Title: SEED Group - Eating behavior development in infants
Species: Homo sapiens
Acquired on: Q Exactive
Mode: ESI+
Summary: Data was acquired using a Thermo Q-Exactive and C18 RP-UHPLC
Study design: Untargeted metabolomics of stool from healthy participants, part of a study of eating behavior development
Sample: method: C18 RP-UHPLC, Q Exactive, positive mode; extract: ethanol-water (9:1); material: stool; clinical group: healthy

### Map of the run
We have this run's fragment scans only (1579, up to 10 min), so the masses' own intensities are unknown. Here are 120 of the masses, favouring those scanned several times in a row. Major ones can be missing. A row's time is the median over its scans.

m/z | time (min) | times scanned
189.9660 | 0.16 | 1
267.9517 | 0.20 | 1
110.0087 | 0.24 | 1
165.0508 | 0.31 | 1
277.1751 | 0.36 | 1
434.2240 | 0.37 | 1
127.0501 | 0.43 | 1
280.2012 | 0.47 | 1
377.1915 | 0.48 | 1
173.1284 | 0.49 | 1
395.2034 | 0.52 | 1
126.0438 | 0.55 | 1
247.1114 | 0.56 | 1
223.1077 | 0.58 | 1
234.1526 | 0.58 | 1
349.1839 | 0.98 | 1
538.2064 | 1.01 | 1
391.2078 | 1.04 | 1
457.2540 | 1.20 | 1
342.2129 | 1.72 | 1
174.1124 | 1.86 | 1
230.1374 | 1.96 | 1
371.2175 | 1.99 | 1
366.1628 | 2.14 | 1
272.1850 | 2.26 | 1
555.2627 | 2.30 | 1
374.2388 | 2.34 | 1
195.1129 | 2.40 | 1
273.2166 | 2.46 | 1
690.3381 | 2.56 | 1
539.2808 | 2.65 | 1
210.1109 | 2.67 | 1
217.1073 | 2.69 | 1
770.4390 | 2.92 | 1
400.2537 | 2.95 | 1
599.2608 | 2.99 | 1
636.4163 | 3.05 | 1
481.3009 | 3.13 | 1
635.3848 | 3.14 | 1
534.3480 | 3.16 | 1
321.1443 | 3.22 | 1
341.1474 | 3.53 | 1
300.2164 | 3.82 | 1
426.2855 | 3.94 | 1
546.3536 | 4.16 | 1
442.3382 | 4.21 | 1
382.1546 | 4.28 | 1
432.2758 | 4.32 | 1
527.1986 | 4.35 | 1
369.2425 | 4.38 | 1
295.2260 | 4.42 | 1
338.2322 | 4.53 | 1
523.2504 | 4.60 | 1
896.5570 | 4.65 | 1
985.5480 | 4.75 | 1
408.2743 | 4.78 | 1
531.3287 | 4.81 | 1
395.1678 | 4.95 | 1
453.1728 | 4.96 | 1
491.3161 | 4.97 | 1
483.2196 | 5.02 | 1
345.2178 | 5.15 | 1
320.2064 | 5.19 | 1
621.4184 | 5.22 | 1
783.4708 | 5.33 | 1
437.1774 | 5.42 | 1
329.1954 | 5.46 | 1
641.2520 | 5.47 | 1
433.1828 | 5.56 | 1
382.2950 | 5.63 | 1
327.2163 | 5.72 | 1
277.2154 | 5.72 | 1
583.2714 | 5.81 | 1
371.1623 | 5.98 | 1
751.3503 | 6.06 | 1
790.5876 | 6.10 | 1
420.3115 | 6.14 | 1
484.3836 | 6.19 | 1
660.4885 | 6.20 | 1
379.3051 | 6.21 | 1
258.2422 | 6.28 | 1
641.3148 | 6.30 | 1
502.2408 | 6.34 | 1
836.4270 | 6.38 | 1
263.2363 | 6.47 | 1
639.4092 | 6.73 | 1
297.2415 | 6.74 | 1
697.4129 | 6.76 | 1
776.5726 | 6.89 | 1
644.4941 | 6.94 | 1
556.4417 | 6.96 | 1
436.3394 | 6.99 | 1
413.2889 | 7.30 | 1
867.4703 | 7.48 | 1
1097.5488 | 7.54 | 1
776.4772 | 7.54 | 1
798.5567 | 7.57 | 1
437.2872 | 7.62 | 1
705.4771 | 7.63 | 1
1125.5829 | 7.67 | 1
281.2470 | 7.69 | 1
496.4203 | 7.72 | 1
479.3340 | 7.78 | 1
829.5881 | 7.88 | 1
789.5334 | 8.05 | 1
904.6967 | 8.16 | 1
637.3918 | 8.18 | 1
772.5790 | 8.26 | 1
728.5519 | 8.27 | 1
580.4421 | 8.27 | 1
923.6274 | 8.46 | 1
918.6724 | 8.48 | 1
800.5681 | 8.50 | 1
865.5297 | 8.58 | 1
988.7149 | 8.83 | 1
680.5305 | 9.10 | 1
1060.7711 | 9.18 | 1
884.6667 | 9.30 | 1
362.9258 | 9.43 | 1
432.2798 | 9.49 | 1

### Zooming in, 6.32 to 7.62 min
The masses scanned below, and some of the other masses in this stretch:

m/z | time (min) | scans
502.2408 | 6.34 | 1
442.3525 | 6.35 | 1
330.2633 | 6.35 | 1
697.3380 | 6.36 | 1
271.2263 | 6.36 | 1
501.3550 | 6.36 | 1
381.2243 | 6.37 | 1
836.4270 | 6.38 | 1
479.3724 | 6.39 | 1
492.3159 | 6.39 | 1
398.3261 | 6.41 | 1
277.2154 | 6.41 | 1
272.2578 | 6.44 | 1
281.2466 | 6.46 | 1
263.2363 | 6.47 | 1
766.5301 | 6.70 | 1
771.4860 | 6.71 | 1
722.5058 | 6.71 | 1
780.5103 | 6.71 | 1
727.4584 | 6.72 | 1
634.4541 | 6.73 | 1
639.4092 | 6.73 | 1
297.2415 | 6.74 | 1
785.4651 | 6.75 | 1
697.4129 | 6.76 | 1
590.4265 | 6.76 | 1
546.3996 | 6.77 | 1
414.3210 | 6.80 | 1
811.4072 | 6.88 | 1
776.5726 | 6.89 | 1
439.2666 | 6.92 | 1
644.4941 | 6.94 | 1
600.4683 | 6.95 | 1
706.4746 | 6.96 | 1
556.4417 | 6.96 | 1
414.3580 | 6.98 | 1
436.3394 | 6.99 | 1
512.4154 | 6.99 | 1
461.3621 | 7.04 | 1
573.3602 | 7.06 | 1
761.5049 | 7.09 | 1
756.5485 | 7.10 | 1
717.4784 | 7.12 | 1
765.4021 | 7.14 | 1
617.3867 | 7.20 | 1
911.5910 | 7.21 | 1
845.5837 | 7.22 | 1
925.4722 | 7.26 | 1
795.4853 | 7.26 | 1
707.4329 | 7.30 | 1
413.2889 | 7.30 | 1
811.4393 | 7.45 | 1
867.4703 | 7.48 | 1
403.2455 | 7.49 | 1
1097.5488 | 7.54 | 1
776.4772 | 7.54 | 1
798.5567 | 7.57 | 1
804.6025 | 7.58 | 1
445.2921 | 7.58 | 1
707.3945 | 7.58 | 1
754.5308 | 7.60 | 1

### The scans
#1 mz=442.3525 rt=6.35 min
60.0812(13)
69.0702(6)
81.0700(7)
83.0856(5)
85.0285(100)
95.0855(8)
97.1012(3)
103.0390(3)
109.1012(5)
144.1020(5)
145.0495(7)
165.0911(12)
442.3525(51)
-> [M+H]+ of CAR 18:1;O, C25H47NO5 (rule-based lipid annotation).
Peaks: 442.3525 C25H48NO5+ precursor; 165.0911 C10H13O2+; 145.0495 C6H9O4+; 144.1020 C7H14NO2+; 109.1012 C8H13+; 95.0855 C7H11+; 85.0285 C4H5O2+; 83.0856 C6H11+; 81.0700 C6H9+; 69.0702 C5H9+; 60.0812 C3H10N+

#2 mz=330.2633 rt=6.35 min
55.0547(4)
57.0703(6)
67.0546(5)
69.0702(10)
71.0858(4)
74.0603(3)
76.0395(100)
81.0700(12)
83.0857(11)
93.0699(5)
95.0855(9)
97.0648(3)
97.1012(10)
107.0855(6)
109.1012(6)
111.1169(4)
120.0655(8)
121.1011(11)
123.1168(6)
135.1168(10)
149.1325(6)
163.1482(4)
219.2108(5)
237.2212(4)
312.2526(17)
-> 3-hydroxyhexadecanoyl glycine, C18H35NO4, [M+H]+, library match (level 2). SMILES CCCCCCCCCCCCCC(O)CC(=O)NCC(=O)O Chain isomers are possible. Compound class: Carboxylic acids and derivatives.
Peaks: 312.2526 C18H34NO3+; 237.2212 C16H29O+; 219.2108 C16H27+; 163.1482 C12H19+; 149.1325 C11H17+; 135.1168 C10H15+; 123.1168 C9H15+; 121.1011 C9H13+; 111.1169 C8H15+; 109.1012 C8H13+; 107.0855 C8H11+; 97.1012 C7H13+; 97.0648 C6H9O+; 95.0855 C7H11+; 93.0699 C7H9+; 83.0857 C6H11+; 81.0700 C6H9+; 76.0395 C2H6NO2+; 71.0858 C5H11+; 69.0702 C5H9+; 67.0546 C5H7+; 57.0703 C4H9+; 55.0547 C4H7+

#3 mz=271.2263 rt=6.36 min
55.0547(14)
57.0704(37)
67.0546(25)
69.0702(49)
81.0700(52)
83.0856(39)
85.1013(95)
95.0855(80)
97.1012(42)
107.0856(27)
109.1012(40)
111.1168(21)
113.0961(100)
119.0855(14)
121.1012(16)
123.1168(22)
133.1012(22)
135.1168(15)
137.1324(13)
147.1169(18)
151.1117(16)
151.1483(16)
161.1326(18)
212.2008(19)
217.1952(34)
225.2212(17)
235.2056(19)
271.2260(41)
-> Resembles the [M+H-H2O]+ spectrum of FA 18:1;O2 (m/z 297.2424); the precursor differs by -C2H2. Ion formula C16H31O3+. The formula is firmer than the structure.
Peaks: 271.2260 C16H31O3+ precursor; 235.2056 C16H27O+; 217.1952 C16H25+; 151.1483 C11H19+; 147.1169 C11H15+; 137.1324 C10H17+; 135.1168 C10H15+; 123.1168 C9H15+; 121.1012 C9H13+; 119.0855 C9H11+; 113.0961 C7H13O+; 111.1168 C8H15+; 109.1012 C8H13+; 107.0856 C8H11+; 97.1012 C7H13+; 95.0855 C7H11+; 85.1013 C6H13+; 83.0856 C6H11+; 81.0700 C6H9+; 69.0702 C5H9+; 67.0546 C5H7+; 57.0704 C4H9+; 55.0547 C4H7+

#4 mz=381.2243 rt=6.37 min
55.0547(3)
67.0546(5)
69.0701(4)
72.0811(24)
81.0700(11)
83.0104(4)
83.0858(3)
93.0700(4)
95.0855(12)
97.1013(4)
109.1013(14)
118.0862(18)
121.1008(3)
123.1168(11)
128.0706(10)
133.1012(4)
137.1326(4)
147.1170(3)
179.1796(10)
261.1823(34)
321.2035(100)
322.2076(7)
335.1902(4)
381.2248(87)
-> Ion C19H34NaO6+, likely [M+Na]+ of C19H34O6; structure open. Confidence 0.94.
Peaks: 381.2248 C19H34NaO6+ precursor; 321.2035 C17H30NaO4+; 261.1823 C15H26NaO2+; 179.1796 C13H23+; 123.1168 C9H15+; 109.1013 C8H13+; 95.0855 C7H11+; 83.0104 C2H4NaO2+; 81.0700 C6H9+; 67.0546 C5H7+

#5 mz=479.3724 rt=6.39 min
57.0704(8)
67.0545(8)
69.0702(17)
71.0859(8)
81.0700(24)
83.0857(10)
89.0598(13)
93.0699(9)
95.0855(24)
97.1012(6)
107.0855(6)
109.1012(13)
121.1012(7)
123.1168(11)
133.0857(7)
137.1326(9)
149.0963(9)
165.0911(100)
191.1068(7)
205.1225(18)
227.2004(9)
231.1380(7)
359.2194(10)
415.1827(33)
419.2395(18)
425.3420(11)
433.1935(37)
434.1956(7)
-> Ion C29H51O5+, likely [M+H]+ of C29H50O5; structure open. Confidence 0.92. Likely class: Prenol lipids.
Ranked candidates for C29H50O5 [M+H]+: Cc1c(C)c2c(c(C)c1O)CCC(C)(CCCC(C)CCCC(C)(O)CCC(O)C(C)(C)O)O2 (0.28); Cc1c(C)c2c(c(C)c1O)CCC(C)(CCCC(CO)CCCC(CO)CCCC(C)CO)O2 (0.11); CCC(O)C(O)CCC(C)(O)CCCC(C)CCCC1(C)CCc2c(C)c(O)c(C)c(C)c2O1 (0.08); not listed (0.53)
Peaks: 425.3420 C29H45O2+; 231.1380 C15H19O2+; 227.2004 C14H27O2+; 205.1225 C13H17O2+; 191.1068 C12H15O2+; 165.0911 C10H13O2+; 149.0963 C10H13O+; 137.1326 C10H17+; 123.1168 C9H15+; 121.1012 C9H13+; 109.1012 C8H13+; 107.0855 C8H11+; 97.1012 C7H13+; 95.0855 C7H11+; 93.0699 C7H9+; 83.0857 C6H11+; 81.0700 C6H9+; 71.0859 C5H11+; 69.0702 C5H9+; 67.0545 C5H7+; 57.0704 C4H9+

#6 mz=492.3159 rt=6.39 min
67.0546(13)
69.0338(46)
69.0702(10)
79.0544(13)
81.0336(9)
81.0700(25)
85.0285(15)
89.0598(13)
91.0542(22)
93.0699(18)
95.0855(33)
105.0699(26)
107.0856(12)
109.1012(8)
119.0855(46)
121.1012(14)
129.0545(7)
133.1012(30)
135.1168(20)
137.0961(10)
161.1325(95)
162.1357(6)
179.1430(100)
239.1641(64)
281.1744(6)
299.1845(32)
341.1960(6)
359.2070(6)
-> Ion C24H46NO9+, likely [M+NH4]+ of C24H42O9; structure open. Confidence 0.95.
Peaks: 359.2070 C18H31O7+; 299.1845 C16H27O5+; 239.1641 C14H23O3+; 179.1430 C12H19O+; 161.1325 C12H17+; 137.0961 C9H13O+; 135.1168 C10H15+; 129.0545 C6H9O3+; 121.1012 C9H13+; 119.0855 C9H11+; 109.1012 C8H13+; 107.0856 C8H11+; 105.0699 C8H9+; 95.0855 C7H11+; 93.0699 C7H9+; 91.0542 C7H7+; 89.0598 C4H9O2+; 85.0285 C4H5O2+; 81.0700 C6H9+; 81.0336 C5H5O+; 79.0544 C6H7+; 69.0702 C5H9+; 69.0338 C4H5O+; 67.0546 C5H7+

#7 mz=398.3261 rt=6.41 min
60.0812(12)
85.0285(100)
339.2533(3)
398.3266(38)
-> The ion is C23H44NO4+. Confidence 1.00. Likely class: Fatty Acyls.
Peaks: 398.3266 C23H44NO4+ precursor; 85.0285 C4H5O2+; 60.0812 C3H10N+

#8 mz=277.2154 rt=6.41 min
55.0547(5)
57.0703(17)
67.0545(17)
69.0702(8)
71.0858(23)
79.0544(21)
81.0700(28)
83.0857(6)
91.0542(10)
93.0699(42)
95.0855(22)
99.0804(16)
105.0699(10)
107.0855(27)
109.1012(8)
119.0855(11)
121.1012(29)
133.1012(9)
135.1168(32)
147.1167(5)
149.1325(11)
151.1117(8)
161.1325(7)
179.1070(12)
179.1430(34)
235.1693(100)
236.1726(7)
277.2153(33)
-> The ion is C18H29O2+. Confidence 1.00.
Peaks: 277.2153 C18H29O2+ precursor; 235.1693 C15H23O2+; 179.1430 C12H19O+; 179.1070 C11H15O2+; 161.1325 C12H17+; 151.1117 C10H15O+; 149.1325 C11H17+; 147.1167 C11H15+; 135.1168 C10H15+; 121.1012 C9H13+; 119.0855 C9H11+; 109.1012 C8H13+; 107.0855 C8H11+; 105.0699 C8H9+; 99.0804 C6H11O+; 95.0855 C7H11+; 93.0699 C7H9+; 91.0542 C7H7+; 83.0857 C6H11+; 81.0700 C6H9+; 79.0544 C6H7+; 71.0858 C5H11+; 69.0702 C5H9+; 67.0545 C5H7+; 57.0703 C4H9+; 55.0547 C4H7+

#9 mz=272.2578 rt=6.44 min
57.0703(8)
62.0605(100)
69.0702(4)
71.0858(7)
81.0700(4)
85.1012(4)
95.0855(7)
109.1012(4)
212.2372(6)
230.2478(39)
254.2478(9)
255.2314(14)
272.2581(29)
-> [M+H]+ of NAE 14:0, C16H33NO2 (rule-based lipid annotation). Branching and the place of the chain on the backbone are not determined.
Peaks: 272.2581 C16H34NO2+ precursor; 255.2314 C16H31O2+; 254.2478 C16H32NO+; 230.2478 C14H32NO+; 212.2372 C14H30N+; 95.0855 C7H11+; 81.0700 C6H9+; 71.0858 C5H11+; 62.0605 C2H8NO+; 57.0703 C4H9+

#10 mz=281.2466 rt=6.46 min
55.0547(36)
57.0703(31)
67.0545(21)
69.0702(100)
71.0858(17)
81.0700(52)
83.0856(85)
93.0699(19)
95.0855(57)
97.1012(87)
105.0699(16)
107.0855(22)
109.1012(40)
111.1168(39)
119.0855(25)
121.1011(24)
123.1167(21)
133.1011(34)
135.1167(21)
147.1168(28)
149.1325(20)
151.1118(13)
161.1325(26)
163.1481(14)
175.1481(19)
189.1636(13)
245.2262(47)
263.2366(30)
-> The ion is C18H33O2+. Confidence 1.00. Likely class: Fatty Acyls.
Peaks: 263.2366 C18H31O+; 245.2262 C18H29+; 163.1481 C12H19+; 151.1118 C10H15O+; 149.1325 C11H17+; 147.1168 C11H15+; 135.1167 C10H15+; 123.1167 C9H15+; 121.1011 C9H13+; 119.0855 C9H11+; 111.1168 C8H15+; 109.1012 C8H13+; 107.0855 C8H11+; 105.0699 C8H9+; 97.1012 C7H13+; 95.0855 C7H11+; 93.0699 C7H9+; 83.0856 C6H11+; 81.0700 C6H9+; 71.0858 C5H11+; 69.0702 C5H9+; 67.0545 C5H7+; 57.0703 C4H9+; 55.0547 C4H7+

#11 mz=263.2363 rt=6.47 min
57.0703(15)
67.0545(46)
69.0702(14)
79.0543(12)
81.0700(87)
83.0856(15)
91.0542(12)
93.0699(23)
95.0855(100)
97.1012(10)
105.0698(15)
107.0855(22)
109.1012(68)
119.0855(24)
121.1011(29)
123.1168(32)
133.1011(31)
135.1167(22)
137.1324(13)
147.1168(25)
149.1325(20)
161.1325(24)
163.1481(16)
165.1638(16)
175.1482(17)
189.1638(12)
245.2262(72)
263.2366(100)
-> The ion is C18H31O+. Confidence 1.00. Likely class: Fatty Acyls.
Peaks: 263.2366 C18H31O+ precursor; 245.2262 C18H29+; 189.1638 C14H21+; 175.1482 C13H19+; 165.1638 C12H21+; 163.1481 C12H19+; 161.1325 C12H17+; 149.1325 C11H17+; 147.1168 C11H15+; 137.1324 C10H17+; 135.1167 C10H15+; 123.1168 C9H15+; 121.1011 C9H13+; 119.0855 C9H11+; 109.1012 C8H13+; 107.0855 C8H11+; 105.0698 C8H9+; 97.1012 C7H13+; 95.0855 C7H11+; 93.0699 C7H9+; 91.0542 C7H7+; 83.0856 C6H11+; 81.0700 C6H9+; 79.0543 C6H7+; 69.0702 C5H9+; 67.0545 C5H7+; 57.0703 C4H9+

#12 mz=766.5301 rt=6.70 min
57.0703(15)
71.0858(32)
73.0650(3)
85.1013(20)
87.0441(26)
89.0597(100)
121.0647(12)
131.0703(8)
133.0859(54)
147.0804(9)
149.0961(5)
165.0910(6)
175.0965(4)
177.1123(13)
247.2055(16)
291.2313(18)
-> Tentatively CCCCCCCCCc1ccc(OCCOCCOCCOCCOCCOCCOCCOCCOCCOCCOCCOCCO)cc1 or a related isomer (C39H72O13, [M+NH4]+). Confidence 0.52.
Ranked candidates for C39H72O13 [M+NH4]+: CCCCCCCCCc1ccc(OCCOCCOCCOCCOCCOCCOCCOCCOCCOCCOCCOCCO)cc1 (0.33); CCCCCCC(C)(C)c1ccc(OCCOCCOCCOCCOCCOCCOCCOCCOCCOCCOCCOCCO)cc1 (0.04); not listed (0.63)
Peaks: 291.2313 C19H31O2+; 247.2055 C17H27O+; 177.1123 C8H17O4+; 175.0965 C8H15O4+; 165.0910 C10H13O2+; 149.0961 C10H13O+; 147.0804 C10H11O+; 131.0703 C6H11O3+; 121.0647 C8H9O+; 89.0597 C4H9O2+; 87.0441 C4H7O2+; 85.1013 C6H13+; 71.0858 C5H11+; 57.0703 C4H9+

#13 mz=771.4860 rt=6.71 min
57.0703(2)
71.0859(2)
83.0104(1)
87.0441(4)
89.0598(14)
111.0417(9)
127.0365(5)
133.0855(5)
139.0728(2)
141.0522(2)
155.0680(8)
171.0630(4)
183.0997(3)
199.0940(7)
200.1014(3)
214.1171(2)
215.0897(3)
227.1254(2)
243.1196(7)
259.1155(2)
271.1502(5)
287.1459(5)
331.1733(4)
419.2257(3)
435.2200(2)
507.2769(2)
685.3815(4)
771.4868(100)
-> Appears at about the same time as scan 12, and the two masses fit one molecule, C39H72O13, as [M+NH4]+ there and [M+Na]+ here. That would make the ion C39H72NaO13+.
Ranked candidates for C39H72O13 [M+Na]+: CCCCCCC(C)(C)c1ccc(OCCOCCOCCOCCOCCOCCOCCOCCOCCOCCOCCOCCO)cc1 (0.14); CCCCCCCCCc1ccc(OCCOCCOCCOCCOCCOCCOCCOCCOCCOCCOCCOCCO)cc1 (0.11); not listed (0.75)
Peaks: 771.4868 C39H72NaO13+ precursor; 507.2769 C22H44NaO11+; 435.2200 C18H36NaO10+; 331.1733 C14H28NaO7+; 287.1459 C12H24NaO6+; 271.1502 C12H24NaO5+; 259.1155 C10H20NaO6+; 243.1196 C10H20NaO5+; 227.1254 C10H20NaO4+; 215.0897 C8H16NaO5+; 199.0940 C8H16NaO4+; 183.0997 C8H16NaO3+; 171.0630 C6H12NaO4+; 155.0680 C6H12NaO3+; 141.0522 C5H10NaO3+; 139.0728 C6H12NaO2+; 127.0365 C4H8NaO3+; 111.0417 C4H8NaO2+; 89.0598 C4H9O2+; 87.0441 C4H7O2+; 83.0104 C2H4NaO2+; 71.0859 C5H11+; 57.0703 C4H9+

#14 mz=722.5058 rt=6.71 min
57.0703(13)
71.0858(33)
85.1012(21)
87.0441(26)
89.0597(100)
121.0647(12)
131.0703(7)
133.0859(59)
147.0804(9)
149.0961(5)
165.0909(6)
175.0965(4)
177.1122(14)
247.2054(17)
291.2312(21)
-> Tentatively CCCCCCCCCc1ccc(OCCOCCOCCOCCOCCOCCOCCOCCOCCOCCOCCO)cc1 or a related isomer (C37H68O12, [M+NH4]+). Confidence 0.53. Likely class: Phenol ethers.
Ranked candidates for C37H68O12 [M+NH4]+: CCCCCCCCCc1ccc(OCCOCCOCCOCCOCCOCCOCCOCCOCCOCCOCCO)cc1 (0.37); CCCCCCC(C)(C)c1ccc(OCCOCCOCCOCCOCCOCCOCCOCCOCCOCCOCCO)cc1 (0.11); CCC(C)CCC(CC)c1ccc(OCCOCCOCCOCCOCCOCCOCCOCCOCCOCCOCCO)cc1 (0.06); not listed (0.46)
Peaks: 291.2312 C19H31O2+; 247.2054 C17H27O+; 177.1122 C8H17O4+; 165.0909 C10H13O2+; 149.0961 C10H13O+; 147.0804 C10H11O+; 131.0703 C6H11O3+; 121.0647 C8H9O+; 89.0597 C4H9O2+; 87.0441 C4H7O2+; 85.1012 C6H13+; 71.0858 C5H11+; 57.0703 C4H9+

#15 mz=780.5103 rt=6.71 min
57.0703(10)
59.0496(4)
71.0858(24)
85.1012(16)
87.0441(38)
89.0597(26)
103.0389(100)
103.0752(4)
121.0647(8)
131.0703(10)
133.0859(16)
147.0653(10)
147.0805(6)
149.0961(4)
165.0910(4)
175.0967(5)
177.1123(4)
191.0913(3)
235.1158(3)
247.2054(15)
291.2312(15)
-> Ion C39H74NO14+, likely [M+NH4]+ of C39H70O14; structure open. Confidence 0.99. Likely class: Phenol ethers.
Ranked candidates for C39H70O14 [M+NH4]+: CCCCCCCCCc1ccc(OCCOCCOCCOCCOCCOCCOCCOCCOCCOCCOCCOCC(=O)O)cc1 (0.43); CCC(C)CCC(CC)c1ccc(OCCOCCOCCOCCOCCOCCOCCOCCOCCOCCOCCOCC(=O)O)cc1 (0.06); not listed (0.51)
Peaks: 291.2312 C19H31O2+; 247.2054 C17H27O+; 175.0967 C8H15O4+; 165.0910 C10H13O2+; 147.0805 C10H11O+; 147.0653 C6H11O4+; 131.0703 C6H11O3+; 121.0647 C8H9O+; 103.0389 C4H7O3+; 89.0597 C4H9O2+; 87.0441 C4H7O2+; 85.1012 C6H13+; 71.0858 C5H11+; 59.0496 C3H7O+; 57.0703 C4H9+

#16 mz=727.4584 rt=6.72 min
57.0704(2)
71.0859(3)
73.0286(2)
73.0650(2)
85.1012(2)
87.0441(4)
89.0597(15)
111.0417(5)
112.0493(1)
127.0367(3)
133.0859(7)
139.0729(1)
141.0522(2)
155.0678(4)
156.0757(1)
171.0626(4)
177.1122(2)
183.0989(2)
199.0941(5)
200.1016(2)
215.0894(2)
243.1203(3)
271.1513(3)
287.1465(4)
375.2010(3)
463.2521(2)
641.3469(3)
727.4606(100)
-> Appears at about the same time as scan 14, and together they fit one molecule, C37H68O12, as [M+NH4]+ there and [M+Na]+ here. So this ion is probably C37H68NaO12+.
Ranked candidates for C37H68O12 [M+Na]+: CCCCCCC(C)(C)c1ccc(OCCOCCOCCOCCOCCOCCOCCOCCOCCOCCOCCO)cc1 (0.11); CCCCCCCCCc1ccc(OCCOCCOCCOCCOCCOCCOCCOCCOCCOCCOCCO)cc1 (0.11); not listed (0.78)
Peaks: 727.4606 C37H68NaO12+ precursor; 375.2010 C18H31O8+; 287.1465 C12H24NaO6+; 271.1513 C12H24NaO5+; 243.1203 C10H20NaO5+; 215.0894 C8H16NaO5+; 199.0941 C8H16NaO4+; 183.0989 C8H16NaO3+; 177.1122 C8H17O4+; 171.0626 C6H12NaO4+; 155.0678 C6H12NaO3+; 141.0522 C5H10NaO3+; 139.0729 C6H12NaO2+; 127.0367 C4H8NaO3+; 111.0417 C4H8NaO2+; 89.0597 C4H9O2+; 87.0441 C4H7O2+; 85.1012 C6H13+; 73.0650 C4H9O+; 73.0286 C3H5O2+; 71.0859 C5H11+; 57.0704 C4H9+

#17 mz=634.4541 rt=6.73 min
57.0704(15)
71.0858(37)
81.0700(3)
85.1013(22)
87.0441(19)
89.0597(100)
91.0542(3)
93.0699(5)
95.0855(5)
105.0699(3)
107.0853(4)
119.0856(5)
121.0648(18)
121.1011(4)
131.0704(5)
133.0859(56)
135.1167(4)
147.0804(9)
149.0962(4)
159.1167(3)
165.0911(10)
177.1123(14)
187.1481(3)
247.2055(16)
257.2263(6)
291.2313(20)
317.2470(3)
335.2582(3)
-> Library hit: Nonoxynol-9; C33H60O10; [M+NH4]+; CCCCCCCCCc1ccc(OCCOCCOCCOCCOCCOCCOCCOCCOCCO)cc1. (Benzenoids / Phenol ethers).
Peaks: 335.2582 C21H35O3+ (piece *CCOCCOCCOc1ccc(CCCCCCCCC)cc1); 291.2313 C19H31O2+ (piece *CCOCCOc1ccc(CCCCCCCCC)cc1); 247.2055 C17H27O+ (piece *CCOc1ccc(CCCCCCCCC)cc1); 177.1123 C8H17O4+ (piece *CCOCCOCCOCCO); 165.0911 C10H13O2+; 149.0962 C10H13O+; 147.0804 C10H11O+; 131.0704 C6H11O3+; 121.0648 C8H9O+; 119.0856 C9H11+; 93.0699 C7H9+; 91.0542 C7H7+ benzyl/tropylium; 89.0597 C4H9O2+ (piece *CCOCCO); 87.0441 C4H7O2+; 85.1013 C6H13+ (piece *CCCCCC); 71.0858 C5H11+ (piece *CCCCC); 57.0704 C4H9+ (piece *CCCC)

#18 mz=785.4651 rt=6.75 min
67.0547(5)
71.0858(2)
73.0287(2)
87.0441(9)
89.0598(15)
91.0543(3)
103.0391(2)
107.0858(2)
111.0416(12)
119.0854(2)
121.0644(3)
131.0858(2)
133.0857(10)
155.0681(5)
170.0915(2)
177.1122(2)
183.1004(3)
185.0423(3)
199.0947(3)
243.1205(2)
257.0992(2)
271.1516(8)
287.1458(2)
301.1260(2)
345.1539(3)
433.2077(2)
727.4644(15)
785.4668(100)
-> Appears at about the same time as scan 15, and together they fit one molecule, C39H70O14, as [M+NH4]+ there and [M+Na]+ here. Tentatively CCCCCCCCCc1ccc(OCCOCCOCCOCCOCCOCCOCCOCCOCCOCCOCCOCC(=O)O)cc1 or a related isomer (C39H70O14, [M+Na]+). Another ion of the same compound would help confirm this. Confidence 0.52.
Peaks: 785.4668 C39H70NaO14+ precursor; 727.4644 C39H67O12+; 433.2077 C20H33O10+; 345.1539 C16H25O8+; 301.1260 C12H22NaO7+; 287.1458 C12H24NaO6+; 271.1516 C12H24NaO5+; 257.0992 C10H18NaO6+; 243.1205 C10H20NaO5+; 199.0947 C8H16NaO4+; 185.0423 C6H10NaO5+; 177.1122 C8H17O4+; 155.0681 C6H12NaO3+; 131.0858 C10H11+; 121.0644 C8H9O+; 119.0854 C9H11+; 111.0416 C4H8NaO2+; 107.0858 C8H11+; 103.0391 C4H7O3+; 91.0543 C7H7+; 89.0598 C4H9O2+; 87.0441 C4H7O2+; 73.0287 C3H5O2+; 71.0858 C5H11+; 67.0547 C5H7+

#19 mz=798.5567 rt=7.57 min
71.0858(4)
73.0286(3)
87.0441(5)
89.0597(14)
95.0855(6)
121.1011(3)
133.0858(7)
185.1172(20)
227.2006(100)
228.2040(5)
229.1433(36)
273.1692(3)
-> Ion C40H80NO14+, likely [M+NH4]+ of C40H76O14; structure open. Confidence 0.83.
Ranked candidates for C40H76O14 [M+NH4]+: CCCCCCCCCCCC(=O)OCCOCCOCCOCCOCCOCCOCCOCCOCCOC(=O)CCCCCCCCC(=O)O (in silico) (0.15); not listed (0.85)
Peaks: 229.1433 C12H21O4+; 227.2006 C14H27O2+; 185.1172 C10H17O3+; 95.0855 C7H11+; 89.0597 C4H9O2+; 87.0441 C4H7O2+

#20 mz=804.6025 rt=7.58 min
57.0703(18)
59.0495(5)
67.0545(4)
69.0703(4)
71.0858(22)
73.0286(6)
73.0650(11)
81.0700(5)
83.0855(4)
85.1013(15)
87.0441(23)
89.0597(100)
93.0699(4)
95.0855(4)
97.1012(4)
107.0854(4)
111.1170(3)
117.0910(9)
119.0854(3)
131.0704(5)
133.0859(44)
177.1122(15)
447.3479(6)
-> Tentatively CCCCCCCCCCCCCCOCCOCCOCCOCCOCCOCCOCCOCCOCCOCCOCCOCCOCCO or a related isomer (C40H82O14, [M+NH4]+). Confidence 0.50. Likely class: Organooxygen compounds.
Peaks: 177.1122 C8H17O4+; 131.0704 C6H11O3+; 117.0910 C6H13O2+; 97.1012 C7H13+; 95.0855 C7H11+; 89.0597 C4H9O2+; 87.0441 C4H7O2+; 85.1013 C6H13+; 81.0700 C6H9+; 73.0650 C4H9O+; 73.0286 C3H5O2+; 71.0858 C5H11+; 69.0703 C5H9+; 59.0495 C3H7O+; 57.0703 C4H9+

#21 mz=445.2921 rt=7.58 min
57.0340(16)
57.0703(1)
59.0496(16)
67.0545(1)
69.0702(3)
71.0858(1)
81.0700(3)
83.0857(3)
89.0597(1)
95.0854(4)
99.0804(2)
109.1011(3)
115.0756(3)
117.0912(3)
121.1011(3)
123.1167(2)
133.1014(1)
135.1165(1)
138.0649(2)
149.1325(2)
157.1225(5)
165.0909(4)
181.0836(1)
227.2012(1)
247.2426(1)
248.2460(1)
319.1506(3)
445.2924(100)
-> Best ion formula, uncertain: C25H42NaO5+. Confidence 0.63.
Peaks: 445.2924 C25H42NaO5+ precursor; 319.1506 C16H24NaO5+; 247.2426 C18H31+; 227.2012 C14H27O2+; 181.0836 C8H14NaO3+; 165.0909 C10H13O2+; 157.1225 C9H17O2+; 149.1325 C11H17+; 135.1165 C10H15+; 123.1167 C9H15+; 121.1011 C9H13+; 117.0912 C6H13O2+; 115.0756 C6H11O2+; 109.1011 C8H13+; 99.0804 C6H11O+; 95.0854 C7H11+; 83.0857 C6H11+; 81.0700 C6H9+; 71.0858 C5H11+; 69.0702 C5H9+; 67.0545 C5H7+; 59.0496 C3H7O+; 57.0703 C4H9+; 57.0340 C3H5O+

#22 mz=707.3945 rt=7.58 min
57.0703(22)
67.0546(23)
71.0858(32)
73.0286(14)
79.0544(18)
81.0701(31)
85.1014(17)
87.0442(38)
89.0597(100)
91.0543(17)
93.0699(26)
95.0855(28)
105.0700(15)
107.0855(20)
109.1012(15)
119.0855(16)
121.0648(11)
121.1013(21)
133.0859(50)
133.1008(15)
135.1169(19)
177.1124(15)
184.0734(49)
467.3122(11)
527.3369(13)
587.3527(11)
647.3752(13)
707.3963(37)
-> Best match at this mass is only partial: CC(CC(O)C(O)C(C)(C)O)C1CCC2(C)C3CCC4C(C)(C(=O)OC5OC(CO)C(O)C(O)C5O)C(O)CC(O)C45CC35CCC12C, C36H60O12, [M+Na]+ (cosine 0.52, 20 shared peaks). Ranked ion formulas (unconfirmed): C31H64O15P+ 0.10. Losses from the precursor: C2H4O2 to 647.3752. By mass alone: 135.1169 C10H15+, 121.1013 C9H13+, 121.0648 C8H9O+, 119.0855 C9H11+, 109.1012 C8H13+, 107.0855 C8H11+, 105.0700 C8H9+, 95.0855 C7H11+, 93.0699 C7H9+, 91.0543 C7H7+, 89.0597 C4H9O2+, 87.0442 C4H7O2+, 85.1014 C6H13+, 81.0701 C6H9+, 79.0544 C6H7+, 73.0286 C3H5O2+, 71.0858 C5H11+, 67.0546 C5H7+, 57.0703 C4H9+.

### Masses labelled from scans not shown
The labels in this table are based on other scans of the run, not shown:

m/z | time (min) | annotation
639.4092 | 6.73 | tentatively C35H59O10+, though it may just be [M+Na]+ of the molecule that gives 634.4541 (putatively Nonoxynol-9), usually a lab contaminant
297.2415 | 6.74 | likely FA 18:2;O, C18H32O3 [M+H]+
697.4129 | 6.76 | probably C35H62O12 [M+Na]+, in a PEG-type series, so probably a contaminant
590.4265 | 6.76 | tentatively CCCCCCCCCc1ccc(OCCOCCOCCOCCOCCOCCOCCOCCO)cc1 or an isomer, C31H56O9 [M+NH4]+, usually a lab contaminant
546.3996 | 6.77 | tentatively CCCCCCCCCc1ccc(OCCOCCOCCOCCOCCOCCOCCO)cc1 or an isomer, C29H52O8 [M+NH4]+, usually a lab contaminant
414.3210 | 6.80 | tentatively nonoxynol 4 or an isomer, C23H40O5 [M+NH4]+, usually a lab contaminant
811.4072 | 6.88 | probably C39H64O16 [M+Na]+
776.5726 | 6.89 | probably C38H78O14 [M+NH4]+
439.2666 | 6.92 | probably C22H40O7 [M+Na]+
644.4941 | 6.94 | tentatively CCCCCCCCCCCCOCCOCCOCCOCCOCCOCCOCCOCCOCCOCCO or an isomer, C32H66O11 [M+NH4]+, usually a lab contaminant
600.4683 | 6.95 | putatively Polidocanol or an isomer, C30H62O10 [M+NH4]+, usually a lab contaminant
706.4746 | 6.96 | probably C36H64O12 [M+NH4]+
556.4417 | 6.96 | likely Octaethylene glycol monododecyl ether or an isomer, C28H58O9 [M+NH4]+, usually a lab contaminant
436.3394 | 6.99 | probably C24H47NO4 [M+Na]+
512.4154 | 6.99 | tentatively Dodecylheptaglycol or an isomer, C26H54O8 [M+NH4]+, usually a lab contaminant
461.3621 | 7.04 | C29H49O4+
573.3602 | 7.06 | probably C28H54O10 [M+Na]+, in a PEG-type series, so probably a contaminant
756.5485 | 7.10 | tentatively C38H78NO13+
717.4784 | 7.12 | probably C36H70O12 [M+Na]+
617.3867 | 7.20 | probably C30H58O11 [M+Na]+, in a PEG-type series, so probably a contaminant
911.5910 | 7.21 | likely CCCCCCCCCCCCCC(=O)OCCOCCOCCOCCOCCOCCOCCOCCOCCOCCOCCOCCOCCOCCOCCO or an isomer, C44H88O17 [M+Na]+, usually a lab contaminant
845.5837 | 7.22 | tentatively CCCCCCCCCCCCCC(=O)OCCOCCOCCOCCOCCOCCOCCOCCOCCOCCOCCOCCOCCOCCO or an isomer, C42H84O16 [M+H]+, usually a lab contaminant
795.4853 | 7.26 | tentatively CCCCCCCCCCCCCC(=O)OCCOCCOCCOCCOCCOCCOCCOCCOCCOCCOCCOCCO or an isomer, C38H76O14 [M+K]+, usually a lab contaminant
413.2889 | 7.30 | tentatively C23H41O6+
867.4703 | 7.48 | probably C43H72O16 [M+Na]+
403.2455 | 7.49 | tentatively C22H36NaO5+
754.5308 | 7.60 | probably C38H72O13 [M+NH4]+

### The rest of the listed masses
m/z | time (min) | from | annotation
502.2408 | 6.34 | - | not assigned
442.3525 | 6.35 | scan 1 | CAR 18:1;O, C25H47NO5 [M+H]+
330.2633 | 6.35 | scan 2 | putatively 3-hydroxyhexadecanoyl glycine or an isomer, C18H35NO4 [M+H]+
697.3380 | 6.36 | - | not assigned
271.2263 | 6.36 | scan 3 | C16H31O3+
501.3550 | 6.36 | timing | probably [M+Na]+ of the molecule that gives 479.3724 (C29H50O5)
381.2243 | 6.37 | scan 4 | probably C19H34O6 [M+Na]+
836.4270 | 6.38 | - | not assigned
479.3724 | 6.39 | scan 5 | probably C29H50O5 [M+H]+
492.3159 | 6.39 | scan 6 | probably C24H42O9 [M+NH4]+
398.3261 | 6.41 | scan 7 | C23H44NO4+
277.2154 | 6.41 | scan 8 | C18H29O2+
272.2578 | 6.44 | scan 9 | NAE 14:0, C16H33NO2 [M+H]+
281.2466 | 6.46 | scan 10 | C18H33O2+
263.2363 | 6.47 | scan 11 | C18H31O+
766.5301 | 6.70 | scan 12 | tentatively CCCCCCCCCc1ccc(OCCOCCOCCOCCOCCOCCOCCOCCOCCOCCOCCOCCO)cc1 or an isomer, C39H72O13 [M+NH4]+, usually a lab contaminant
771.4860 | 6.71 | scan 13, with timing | probably [M+Na]+ of the molecule that gives 766.5301 (C39H72O13), usually a lab contaminant
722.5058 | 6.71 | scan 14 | tentatively CCCCCCCCCc1ccc(OCCOCCOCCOCCOCCOCCOCCOCCOCCOCCOCCO)cc1 or an isomer, C37H68O12 [M+NH4]+, usually a lab contaminant
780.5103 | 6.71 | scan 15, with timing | probably [M+NH4]+ of the molecule that gives 785.4651 (C39H70O14), usually a lab contaminant
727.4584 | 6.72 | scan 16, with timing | probably [M+Na]+ of the molecule that gives 722.5058 (C37H68O12), usually a lab contaminant
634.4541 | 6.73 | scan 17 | putatively Nonoxynol-9, C33H60O10 [M+NH4]+, usually a lab contaminant
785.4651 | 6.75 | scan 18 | tentatively CCCCCCCCCc1ccc(OCCOCCOCCOCCOCCOCCOCCOCCOCCOCCOCCOCC(=O)O)cc1 or an isomer, C39H70O14 [M+Na]+, usually a lab contaminant
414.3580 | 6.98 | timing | probably [M+H]+ of the molecule that gives 436.3394 (C24H47NO4)
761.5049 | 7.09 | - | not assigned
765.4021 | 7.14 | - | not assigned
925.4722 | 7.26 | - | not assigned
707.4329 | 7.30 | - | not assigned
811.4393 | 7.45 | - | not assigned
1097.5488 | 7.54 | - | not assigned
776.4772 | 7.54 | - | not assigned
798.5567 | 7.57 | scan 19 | probably C40H76O14 [M+NH4]+
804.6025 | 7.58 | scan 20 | tentatively CCCCCCCCCCCCCCOCCOCCOCCOCCOCCOCCOCCOCCOCCOCCOCCOCCOCCO or an isomer, C40H82O14 [M+NH4]+, usually a lab contaminant
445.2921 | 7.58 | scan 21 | tentatively C25H42NaO5+
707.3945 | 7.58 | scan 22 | not assigned

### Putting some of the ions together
- At 6.39 min, 2 masses probably come from one molecule, C29H50O5: 479.3724 [M+H]+ and 501.3550 [M+Na]+.
- At 6.70 min, 2 masses probably come from one molecule, tentatively CCCCCCCCCc1ccc(OCCOCCOCCOCCOCCOCCOCCOCCOCCOCCOCCOCCO)cc1 or an isomer (C39H72O13), usually a lab contaminant: 766.5301 [M+NH4]+ and 771.4860 [M+Na]+.
- At 6.71 min, 2 masses probably come from one molecule, tentatively CCCCCCCCCc1ccc(OCCOCCOCCOCCOCCOCCOCCOCCOCCOCCOCCO)cc1 or an isomer (C37H68O12), usually a lab contaminant: 722.5058 [M+NH4]+ and 727.4584 [M+Na]+.
- At 6.75 min, 2 masses probably come from one molecule, tentatively CCCCCCCCCc1ccc(OCCOCCOCCOCCOCCOCCOCCOCCOCCOCCOCCOCC(=O)O)cc1 or an isomer (C39H70O14), usually a lab contaminant: 785.4651 [M+Na]+ and 780.5103 [M+NH4]+.
- At 6.99 min, 2 masses probably come from one molecule, C24H47NO4: 436.3394 [M+Na]+ and 414.3580 [M+H]+.